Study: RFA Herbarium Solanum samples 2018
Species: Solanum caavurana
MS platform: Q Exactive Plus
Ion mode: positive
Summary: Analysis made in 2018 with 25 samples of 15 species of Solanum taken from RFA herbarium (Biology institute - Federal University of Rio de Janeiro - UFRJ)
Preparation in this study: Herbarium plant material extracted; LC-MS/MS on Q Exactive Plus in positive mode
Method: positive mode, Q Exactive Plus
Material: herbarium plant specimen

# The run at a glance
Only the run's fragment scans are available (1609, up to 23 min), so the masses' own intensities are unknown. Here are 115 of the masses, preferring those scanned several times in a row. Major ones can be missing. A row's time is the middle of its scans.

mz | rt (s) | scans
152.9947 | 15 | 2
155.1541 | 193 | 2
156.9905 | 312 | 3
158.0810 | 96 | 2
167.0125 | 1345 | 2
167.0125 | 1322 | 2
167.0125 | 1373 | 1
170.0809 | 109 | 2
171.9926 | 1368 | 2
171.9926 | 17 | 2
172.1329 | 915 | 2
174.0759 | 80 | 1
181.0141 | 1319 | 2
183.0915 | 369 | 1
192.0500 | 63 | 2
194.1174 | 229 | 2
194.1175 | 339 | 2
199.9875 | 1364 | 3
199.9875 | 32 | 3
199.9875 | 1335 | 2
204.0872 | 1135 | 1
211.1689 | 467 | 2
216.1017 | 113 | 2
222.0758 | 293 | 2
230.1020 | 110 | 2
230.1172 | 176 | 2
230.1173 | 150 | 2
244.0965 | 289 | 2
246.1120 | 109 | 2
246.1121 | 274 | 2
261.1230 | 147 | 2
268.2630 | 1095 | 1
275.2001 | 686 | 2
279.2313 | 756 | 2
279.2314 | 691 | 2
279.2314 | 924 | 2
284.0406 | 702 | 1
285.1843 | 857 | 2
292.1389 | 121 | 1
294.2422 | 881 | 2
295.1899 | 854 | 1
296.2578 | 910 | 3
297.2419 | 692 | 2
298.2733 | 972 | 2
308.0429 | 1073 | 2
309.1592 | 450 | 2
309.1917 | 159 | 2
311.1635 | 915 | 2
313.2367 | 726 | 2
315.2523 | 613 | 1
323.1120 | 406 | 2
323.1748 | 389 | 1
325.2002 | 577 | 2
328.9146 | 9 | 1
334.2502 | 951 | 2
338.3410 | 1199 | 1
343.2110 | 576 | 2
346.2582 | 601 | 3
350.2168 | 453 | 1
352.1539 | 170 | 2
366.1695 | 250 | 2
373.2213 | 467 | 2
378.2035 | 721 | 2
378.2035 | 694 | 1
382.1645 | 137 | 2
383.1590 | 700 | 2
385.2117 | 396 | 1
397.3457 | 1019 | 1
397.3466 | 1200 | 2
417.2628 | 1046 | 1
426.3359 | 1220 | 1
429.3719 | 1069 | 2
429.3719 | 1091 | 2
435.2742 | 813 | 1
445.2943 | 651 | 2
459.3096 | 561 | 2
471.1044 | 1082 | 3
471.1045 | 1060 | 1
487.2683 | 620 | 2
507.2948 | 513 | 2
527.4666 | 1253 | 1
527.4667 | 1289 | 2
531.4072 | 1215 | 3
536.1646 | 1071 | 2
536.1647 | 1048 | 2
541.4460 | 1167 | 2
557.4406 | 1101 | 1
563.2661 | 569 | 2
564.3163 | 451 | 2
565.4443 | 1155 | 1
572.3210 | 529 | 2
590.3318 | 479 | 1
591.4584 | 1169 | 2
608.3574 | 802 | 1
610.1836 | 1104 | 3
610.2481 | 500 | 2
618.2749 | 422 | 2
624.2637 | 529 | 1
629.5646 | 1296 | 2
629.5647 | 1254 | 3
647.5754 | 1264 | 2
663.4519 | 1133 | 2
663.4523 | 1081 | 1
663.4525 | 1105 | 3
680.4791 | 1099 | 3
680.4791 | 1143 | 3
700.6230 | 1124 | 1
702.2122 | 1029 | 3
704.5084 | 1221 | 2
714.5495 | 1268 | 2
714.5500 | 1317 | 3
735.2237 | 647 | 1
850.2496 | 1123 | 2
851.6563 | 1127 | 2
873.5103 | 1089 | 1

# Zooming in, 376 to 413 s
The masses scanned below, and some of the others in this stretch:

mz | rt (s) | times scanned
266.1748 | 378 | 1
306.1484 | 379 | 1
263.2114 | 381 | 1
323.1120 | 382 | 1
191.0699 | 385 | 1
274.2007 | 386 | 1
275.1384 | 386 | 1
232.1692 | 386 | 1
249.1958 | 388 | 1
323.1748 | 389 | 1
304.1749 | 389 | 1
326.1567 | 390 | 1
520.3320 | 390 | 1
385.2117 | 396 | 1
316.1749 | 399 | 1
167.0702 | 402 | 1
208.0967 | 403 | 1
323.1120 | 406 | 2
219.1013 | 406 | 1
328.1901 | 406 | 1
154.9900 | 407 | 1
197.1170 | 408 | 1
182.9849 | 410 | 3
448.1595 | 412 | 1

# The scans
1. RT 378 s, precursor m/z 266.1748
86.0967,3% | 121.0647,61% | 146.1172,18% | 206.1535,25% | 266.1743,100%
Ion formula C15H24NO3+; adduct and structure open.
Peak assignments: 266.1743 C15H24NO3+ precursor; 206.1535 C13H20NO+ (loss of C2H4O2); 146.1172 C7H16NO2+ (loss of C8H8O); 121.0647 C8H9O+ (loss of C7H15NO2); 86.0967 C5H12N+ (loss of C10H12O3)

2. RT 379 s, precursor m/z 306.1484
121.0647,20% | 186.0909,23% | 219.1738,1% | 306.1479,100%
Ion formula probably C20H20NO2+.
Ranked candidates for C20H19NO2 [M+H]+: 4-(3-methyl-1,2-oxazol-5-yl)-1,3-diphenylbutan-1-one, Cc1cc(CC(CC(=O)c2ccccc2)c2ccccc2)on1 20%; other 80%
Peak assignments: 306.1479 C20H20NO2+ precursor; 186.0909 C12H12NO+ (loss of C8H8O); 121.0647 C8H9O+ (loss of C12H11NO)

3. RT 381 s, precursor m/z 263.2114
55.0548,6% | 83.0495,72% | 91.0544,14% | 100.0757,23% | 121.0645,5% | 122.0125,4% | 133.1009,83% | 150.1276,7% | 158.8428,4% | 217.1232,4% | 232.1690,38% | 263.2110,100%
Formula only (level 4): ion C16H27N2O+; adduct uncertain.
Peak assignments: 263.2110 C16H27N2O+ precursor; 232.1690 C15H22NO+ (loss of CH5N); 150.1276 C10H16N+ (loss of C6H11NO); 133.1009 C10H13+ (loss of C6H14N2O); 121.0645 C8H9O+ (loss of C8H18N2); 100.0757 C5H10NO+ (loss of C11H17N); 91.0544 C7H7+ (loss of C9H20N2O); 83.0495 C5H7O+ (loss of C11H20N2); 55.0548 C4H7+

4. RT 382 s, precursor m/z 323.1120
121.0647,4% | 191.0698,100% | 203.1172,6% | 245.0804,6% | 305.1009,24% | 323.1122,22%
Ion formula C16H19O7+; adduct and structure open.
Peak assignments: 323.1122 C16H19O7+ precursor; 305.1009 C16H17O6+ (loss of H2O); 245.0804 C14H13O4+ (loss of C2H6O3); 191.0698 C11H11O3+ (loss of C5H8O4); 121.0647 C8H9O+

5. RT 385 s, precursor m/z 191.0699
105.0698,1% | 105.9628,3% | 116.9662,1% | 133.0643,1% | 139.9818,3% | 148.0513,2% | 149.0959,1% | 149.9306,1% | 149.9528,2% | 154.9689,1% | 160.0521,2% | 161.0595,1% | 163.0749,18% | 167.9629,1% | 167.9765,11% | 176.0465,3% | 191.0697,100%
Best structure, with high confidence: 3,4-Dimethoxycinnamic acid, COc1ccc(C=CC(=O)O)cc1OC (C11H12O4, [M+H-H2O]+). Class: Cinnamic acids and derivatives.
Ranked candidates for C11H12O4 [M+H-H2O]+: 3,4-Dimethoxycinnamic acid, COc1ccc(C=CC(=O)O)cc1OC 93%; other 7%
Peak assignments: 191.0697 C11H11O3+ precursor; 176.0465 C10H8O3+•; 163.0749 C10H11O2+ (loss of CO); 161.0595 C10H9O2+ (loss of CH2O); 160.0521 C10H8O2+•; 148.0513 C9H8O2+•; 133.0643 C9H9O+ (loss of C2H2O2); 105.0698 C8H9+ (loss of C3H2O3)

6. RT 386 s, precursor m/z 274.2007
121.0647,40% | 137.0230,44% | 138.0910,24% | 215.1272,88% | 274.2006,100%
Mass differences fit C3H9N to 215.1272.

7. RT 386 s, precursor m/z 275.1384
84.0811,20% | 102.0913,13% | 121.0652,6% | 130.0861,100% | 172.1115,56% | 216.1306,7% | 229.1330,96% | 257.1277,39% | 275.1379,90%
Ion C15H19N2O3+, likely [M+H]+ of C15H18N2O3; structure open.
Ranked candidates for C15H18N2O3 [M+H]+: CC(C)C(NCC(=O)c1c[nH]c2ccccc12)C(=O)O (in silico) 12%; other 88%
Peak assignments: 275.1379 C15H19N2O3+ precursor; 257.1277 C15H17N2O2+ (loss of H2O); 229.1330 C14H17N2O+ (loss of CH2O2); 172.1115 C12H14N+ (loss of C3H5NO3); 130.0861 C6H12NO2+ (loss of C9H7NO); 121.0652 C8H9O+ (loss of C7H10N2O2); 102.0913 C5H12NO+ (loss of C10H7NO2); 84.0811 C5H10N+ (loss of C10H9NO3)

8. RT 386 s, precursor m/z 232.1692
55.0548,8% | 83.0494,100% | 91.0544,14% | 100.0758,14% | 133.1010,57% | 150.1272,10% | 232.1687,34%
Ion formula C15H22NO+; adduct and structure open.
Peak assignments: 232.1687 C15H22NO+ precursor; 150.1272 C10H16N+ (loss of C5H6O); 133.1010 C10H13+ (loss of C5H9NO); 100.0758 C5H10NO+ (loss of C10H12); 91.0544 C7H7+ (loss of C8H15NO); 83.0494 C5H7O+ (loss of C10H15N); 55.0548 C4H7+ (loss of C11H15NO)

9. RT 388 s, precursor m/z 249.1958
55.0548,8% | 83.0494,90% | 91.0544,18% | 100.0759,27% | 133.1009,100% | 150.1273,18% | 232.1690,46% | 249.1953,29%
Ion formula probably C15H25N2O+.
Peak assignments: 249.1953 C15H25N2O+ precursor; 232.1690 C15H22NO+ (loss of NH3); 150.1273 C10H16N+ (loss of C5H9NO); 133.1009 C10H13+ (loss of C5H12N2O); 100.0759 C5H10NO+ (loss of C10H15N); 91.0544 C7H7+ (loss of C8H18N2O); 83.0494 C5H7O+ (loss of C10H18N2); 55.0548 C4H7+ (loss of C11H18N2O)

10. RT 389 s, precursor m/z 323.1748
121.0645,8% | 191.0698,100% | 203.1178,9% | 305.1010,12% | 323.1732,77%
Ion formula probably C20H23N2O2+. Much of the strong signal is not assigned to this ion.

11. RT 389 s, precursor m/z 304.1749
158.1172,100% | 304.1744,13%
Ion C14H26NO6+, likely [M+H]+ of C14H25NO6; structure open.
Peak assignments: 304.1744 C14H26NO6+ precursor; 158.1172 C8H16NO2+ (loss of C6H10O4)

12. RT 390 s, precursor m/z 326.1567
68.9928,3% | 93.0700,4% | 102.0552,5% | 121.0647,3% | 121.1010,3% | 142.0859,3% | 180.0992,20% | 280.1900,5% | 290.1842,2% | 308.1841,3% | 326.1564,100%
Appears at about the same time as scan 11, and together they fit one molecule, C14H25NO6, as [M+H]+ there and [M+Na]+ here. So this ion is probably C14H25NNaO6+.
Peak assignments: 326.1564 C14H25NNaO6+ precursor; 180.0992 C8H15NNaO2+ (loss of C6H10O4); 142.0859 C7H12NO2+ (loss of C7H13NaO4); 121.1010 C9H13+; 121.0647 C8H9O+; 102.0552 C4H8NO2+; 93.0700 C7H9+

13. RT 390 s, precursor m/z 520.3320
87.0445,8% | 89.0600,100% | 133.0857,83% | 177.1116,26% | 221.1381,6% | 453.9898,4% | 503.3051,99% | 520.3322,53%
[M+NH4]+ of C22H46O12. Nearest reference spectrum undecaethylene glycol, C(COCCOCCOCCOCCOCCO)OCCOCCOCCOCCOCCO; the fit is partial, so an isomer is as likely. Belongs to Organooxygen compounds.
Peak assignments: 520.3322 C22H50NO12+ precursor; 503.3051 C22H47O12+ (loss of NH3); 221.1381 C10H21O5+; 177.1116 C8H17O4+; 133.0857 C6H13O3+; 89.0600 C4H9O2+; 87.0445 C4H7O2+

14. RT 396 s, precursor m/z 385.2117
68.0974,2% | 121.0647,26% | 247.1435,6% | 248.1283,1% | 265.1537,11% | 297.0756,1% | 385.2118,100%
Ion formula probably C22H29N2O4+.
Peak assignments: 385.2118 C22H29N2O4+ precursor; 265.1537 C14H21N2O3+ (loss of C8H8O); 248.1283 C14H18NO3+ (loss of C8H11NO); 247.1435 C14H19N2O2+ (loss of C8H10O2); 121.0647 C8H9O+

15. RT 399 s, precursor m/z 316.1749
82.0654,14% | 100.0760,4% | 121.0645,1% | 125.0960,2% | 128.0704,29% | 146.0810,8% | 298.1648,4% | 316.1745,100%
Ion C15H26NO6+, likely [M+H]+ of C15H25NO6; structure open. Class: Carboxylic acids and derivatives.
Peak assignments: 316.1745 C15H26NO6+ precursor; 298.1648 C15H24NO5+ (loss of H2O); 146.0810 C6H12NO3+ (loss of C9H14O3); 128.0704 C6H10NO2+ (loss of C9H16O4); 125.0960 C8H13O+ (loss of C7H13NO5); 121.0645 C8H9O+ (loss of C7H17NO5); 100.0760 C5H10NO+; 82.0654 C5H8N+

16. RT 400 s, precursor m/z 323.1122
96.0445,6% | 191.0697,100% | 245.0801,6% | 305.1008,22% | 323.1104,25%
Ion formula C16H19O7+; adduct and structure open.
Peak assignments: 323.1104 C16H19O7+ precursor; 305.1008 C16H17O6+ (loss of H2O); 245.0801 C14H13O4+ (loss of C2H6O3); 191.0697 C11H11O3+ (loss of C5H8O4)

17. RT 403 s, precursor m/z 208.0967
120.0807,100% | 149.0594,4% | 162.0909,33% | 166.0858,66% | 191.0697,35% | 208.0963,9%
Likely N-acetylphenylalanine, CC(=O)NC(Cc1ccccc1)C(=O)O (C11H13NO3, [M+H]+). Class: Carboxylic acids and derivatives.
Ranked candidates for C11H13NO3 [M+H]+: N-acetylphenylalanine, CC(=O)NC(Cc1ccccc1)C(=O)O 90%; other 10%
Peak assignments: 208.0963 C11H14NO3+ precursor; 191.0697 C11H11O3+ (loss of NH3); 166.0858 C9H12NO2+ (loss of C2H2O); 162.0909 C10H12NO+ (loss of CH2O2); 149.0594 C9H9O2+ (loss of C2H5NO); 120.0807 C8H10N+ phenylalanine immonium

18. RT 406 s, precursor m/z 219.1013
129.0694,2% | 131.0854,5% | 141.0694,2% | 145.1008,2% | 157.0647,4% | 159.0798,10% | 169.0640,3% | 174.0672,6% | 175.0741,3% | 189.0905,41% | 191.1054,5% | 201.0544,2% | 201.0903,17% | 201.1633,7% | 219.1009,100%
Ion formula C13H15O3+; adduct and structure open.
Peak assignments: 219.1009 C13H15O3+ precursor; 201.0903 C13H13O2+ (loss of H2O); 191.1054 C12H15O2+ (loss of CO); 189.0905 C12H13O2+ (loss of CH2O); 174.0672 C11H10O2+•; 169.0640 C12H9O+; 159.0798 C11H11O+ (loss of C2H4O2); 157.0647 C11H9O+ (loss of C2H6O2); 145.1008 C11H13+ (loss of C2H2O3); 141.0694 C11H9+ (loss of C2H6O3); 131.0854 C10H11+ (loss of C3H4O3); 129.0694 C10H9+ (loss of C3H6O3)

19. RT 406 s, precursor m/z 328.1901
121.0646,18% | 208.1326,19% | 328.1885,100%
Ion formula C20H26NO3+; adduct and structure open.
Peak assignments: 328.1885 C20H26NO3+ precursor; 208.1326 C12H18NO2+ (loss of C8H8O); 121.0646 C8H9O+

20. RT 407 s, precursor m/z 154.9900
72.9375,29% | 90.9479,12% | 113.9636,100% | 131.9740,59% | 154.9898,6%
Reads as inorganic or metal-containing ion.

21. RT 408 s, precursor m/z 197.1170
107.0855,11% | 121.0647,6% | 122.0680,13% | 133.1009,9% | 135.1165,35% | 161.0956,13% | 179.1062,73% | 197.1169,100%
C11H16O3, seen as [M+H]+. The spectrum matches Loliolide, CC1(C)CC(O)CC2(C)OC(=O)C=C12 (MSI level 2). A positional isomer or stereoisomer could give the same spectrum. Compound class: Benzofurans.
Peak assignments: 197.1169 C11H17O3+ precursor; 179.1062 C11H15O2+ (loss of H2O); 161.0956 C11H13O+ (loss of 2 H2O); 135.1165 C10H15+ (loss of CH2O3); 133.1009 C10H13+ (loss of CH2O2 + H2O); 121.0647 C8H9O+ (loss of C3H8O2); 107.0855 C8H11+ (loss of C3H6O3)

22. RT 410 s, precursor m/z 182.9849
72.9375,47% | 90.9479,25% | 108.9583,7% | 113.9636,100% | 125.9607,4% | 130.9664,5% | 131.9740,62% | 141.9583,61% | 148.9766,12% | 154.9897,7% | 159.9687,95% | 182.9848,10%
Reads as inorganic or metal-containing ion.

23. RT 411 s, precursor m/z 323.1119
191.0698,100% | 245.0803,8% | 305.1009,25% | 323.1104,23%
Ion formula C16H19O7+; adduct and structure open.
Peak assignments: 323.1104 C16H19O7+ precursor; 305.1009 C16H17O6+ (loss of H2O); 245.0803 C14H13O4+ (loss of C2H6O3); 191.0698 C11H11O3+ (loss of C5H8O4)

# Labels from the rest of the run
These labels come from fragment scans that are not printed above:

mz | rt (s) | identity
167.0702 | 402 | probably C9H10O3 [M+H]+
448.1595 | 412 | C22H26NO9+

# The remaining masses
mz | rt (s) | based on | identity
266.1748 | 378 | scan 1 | C15H24NO3+
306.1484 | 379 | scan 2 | tentatively C20H20NO2+
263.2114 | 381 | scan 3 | C16H27N2O+
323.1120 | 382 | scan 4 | C16H19O7+
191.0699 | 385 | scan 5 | 3,4-Dimethoxycinnamic acid, C11H12O4 [M+H-H2O]+
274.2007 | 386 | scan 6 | not assigned
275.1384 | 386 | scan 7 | probably C15H18N2O3 [M+H]+
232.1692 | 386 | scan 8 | C15H22NO+
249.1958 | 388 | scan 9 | tentatively C15H25N2O+
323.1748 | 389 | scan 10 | tentatively C20H23N2O2+ (the spectrum may be mixed)
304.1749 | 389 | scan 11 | probably C14H25NO6 [M+H]+
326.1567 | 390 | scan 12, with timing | probably [M+Na]+ of the molecule that gives 304.1749 (C14H25NO6)
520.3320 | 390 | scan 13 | tentatively undecaethylene glycol or an isomer, C22H46O12 [M+NH4]+, usually a lab contaminant
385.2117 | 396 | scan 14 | tentatively C22H29N2O4+
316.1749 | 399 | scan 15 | probably C15H25NO6 [M+H]+
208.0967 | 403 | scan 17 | likely N-acetylphenylalanine, C11H13NO3 [M+H]+
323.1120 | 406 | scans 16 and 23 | C16H19O7+
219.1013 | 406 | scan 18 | C13H15O3+
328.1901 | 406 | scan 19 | C20H26NO3+
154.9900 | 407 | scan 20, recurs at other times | probably an inorganic or metal-containing ion (perhaps background, or a peak's tail)
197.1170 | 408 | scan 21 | putatively Loliolide, C11H16O3 [M+H]+
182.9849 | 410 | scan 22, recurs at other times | probably an inorganic or metal-containing ion (perhaps background, or a peak's tail)

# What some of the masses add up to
- At 389 s, 2 masses probably come from one molecule, C14H25NO6: 304.1749 [M+H]+ and 326.1567 [M+Na]+.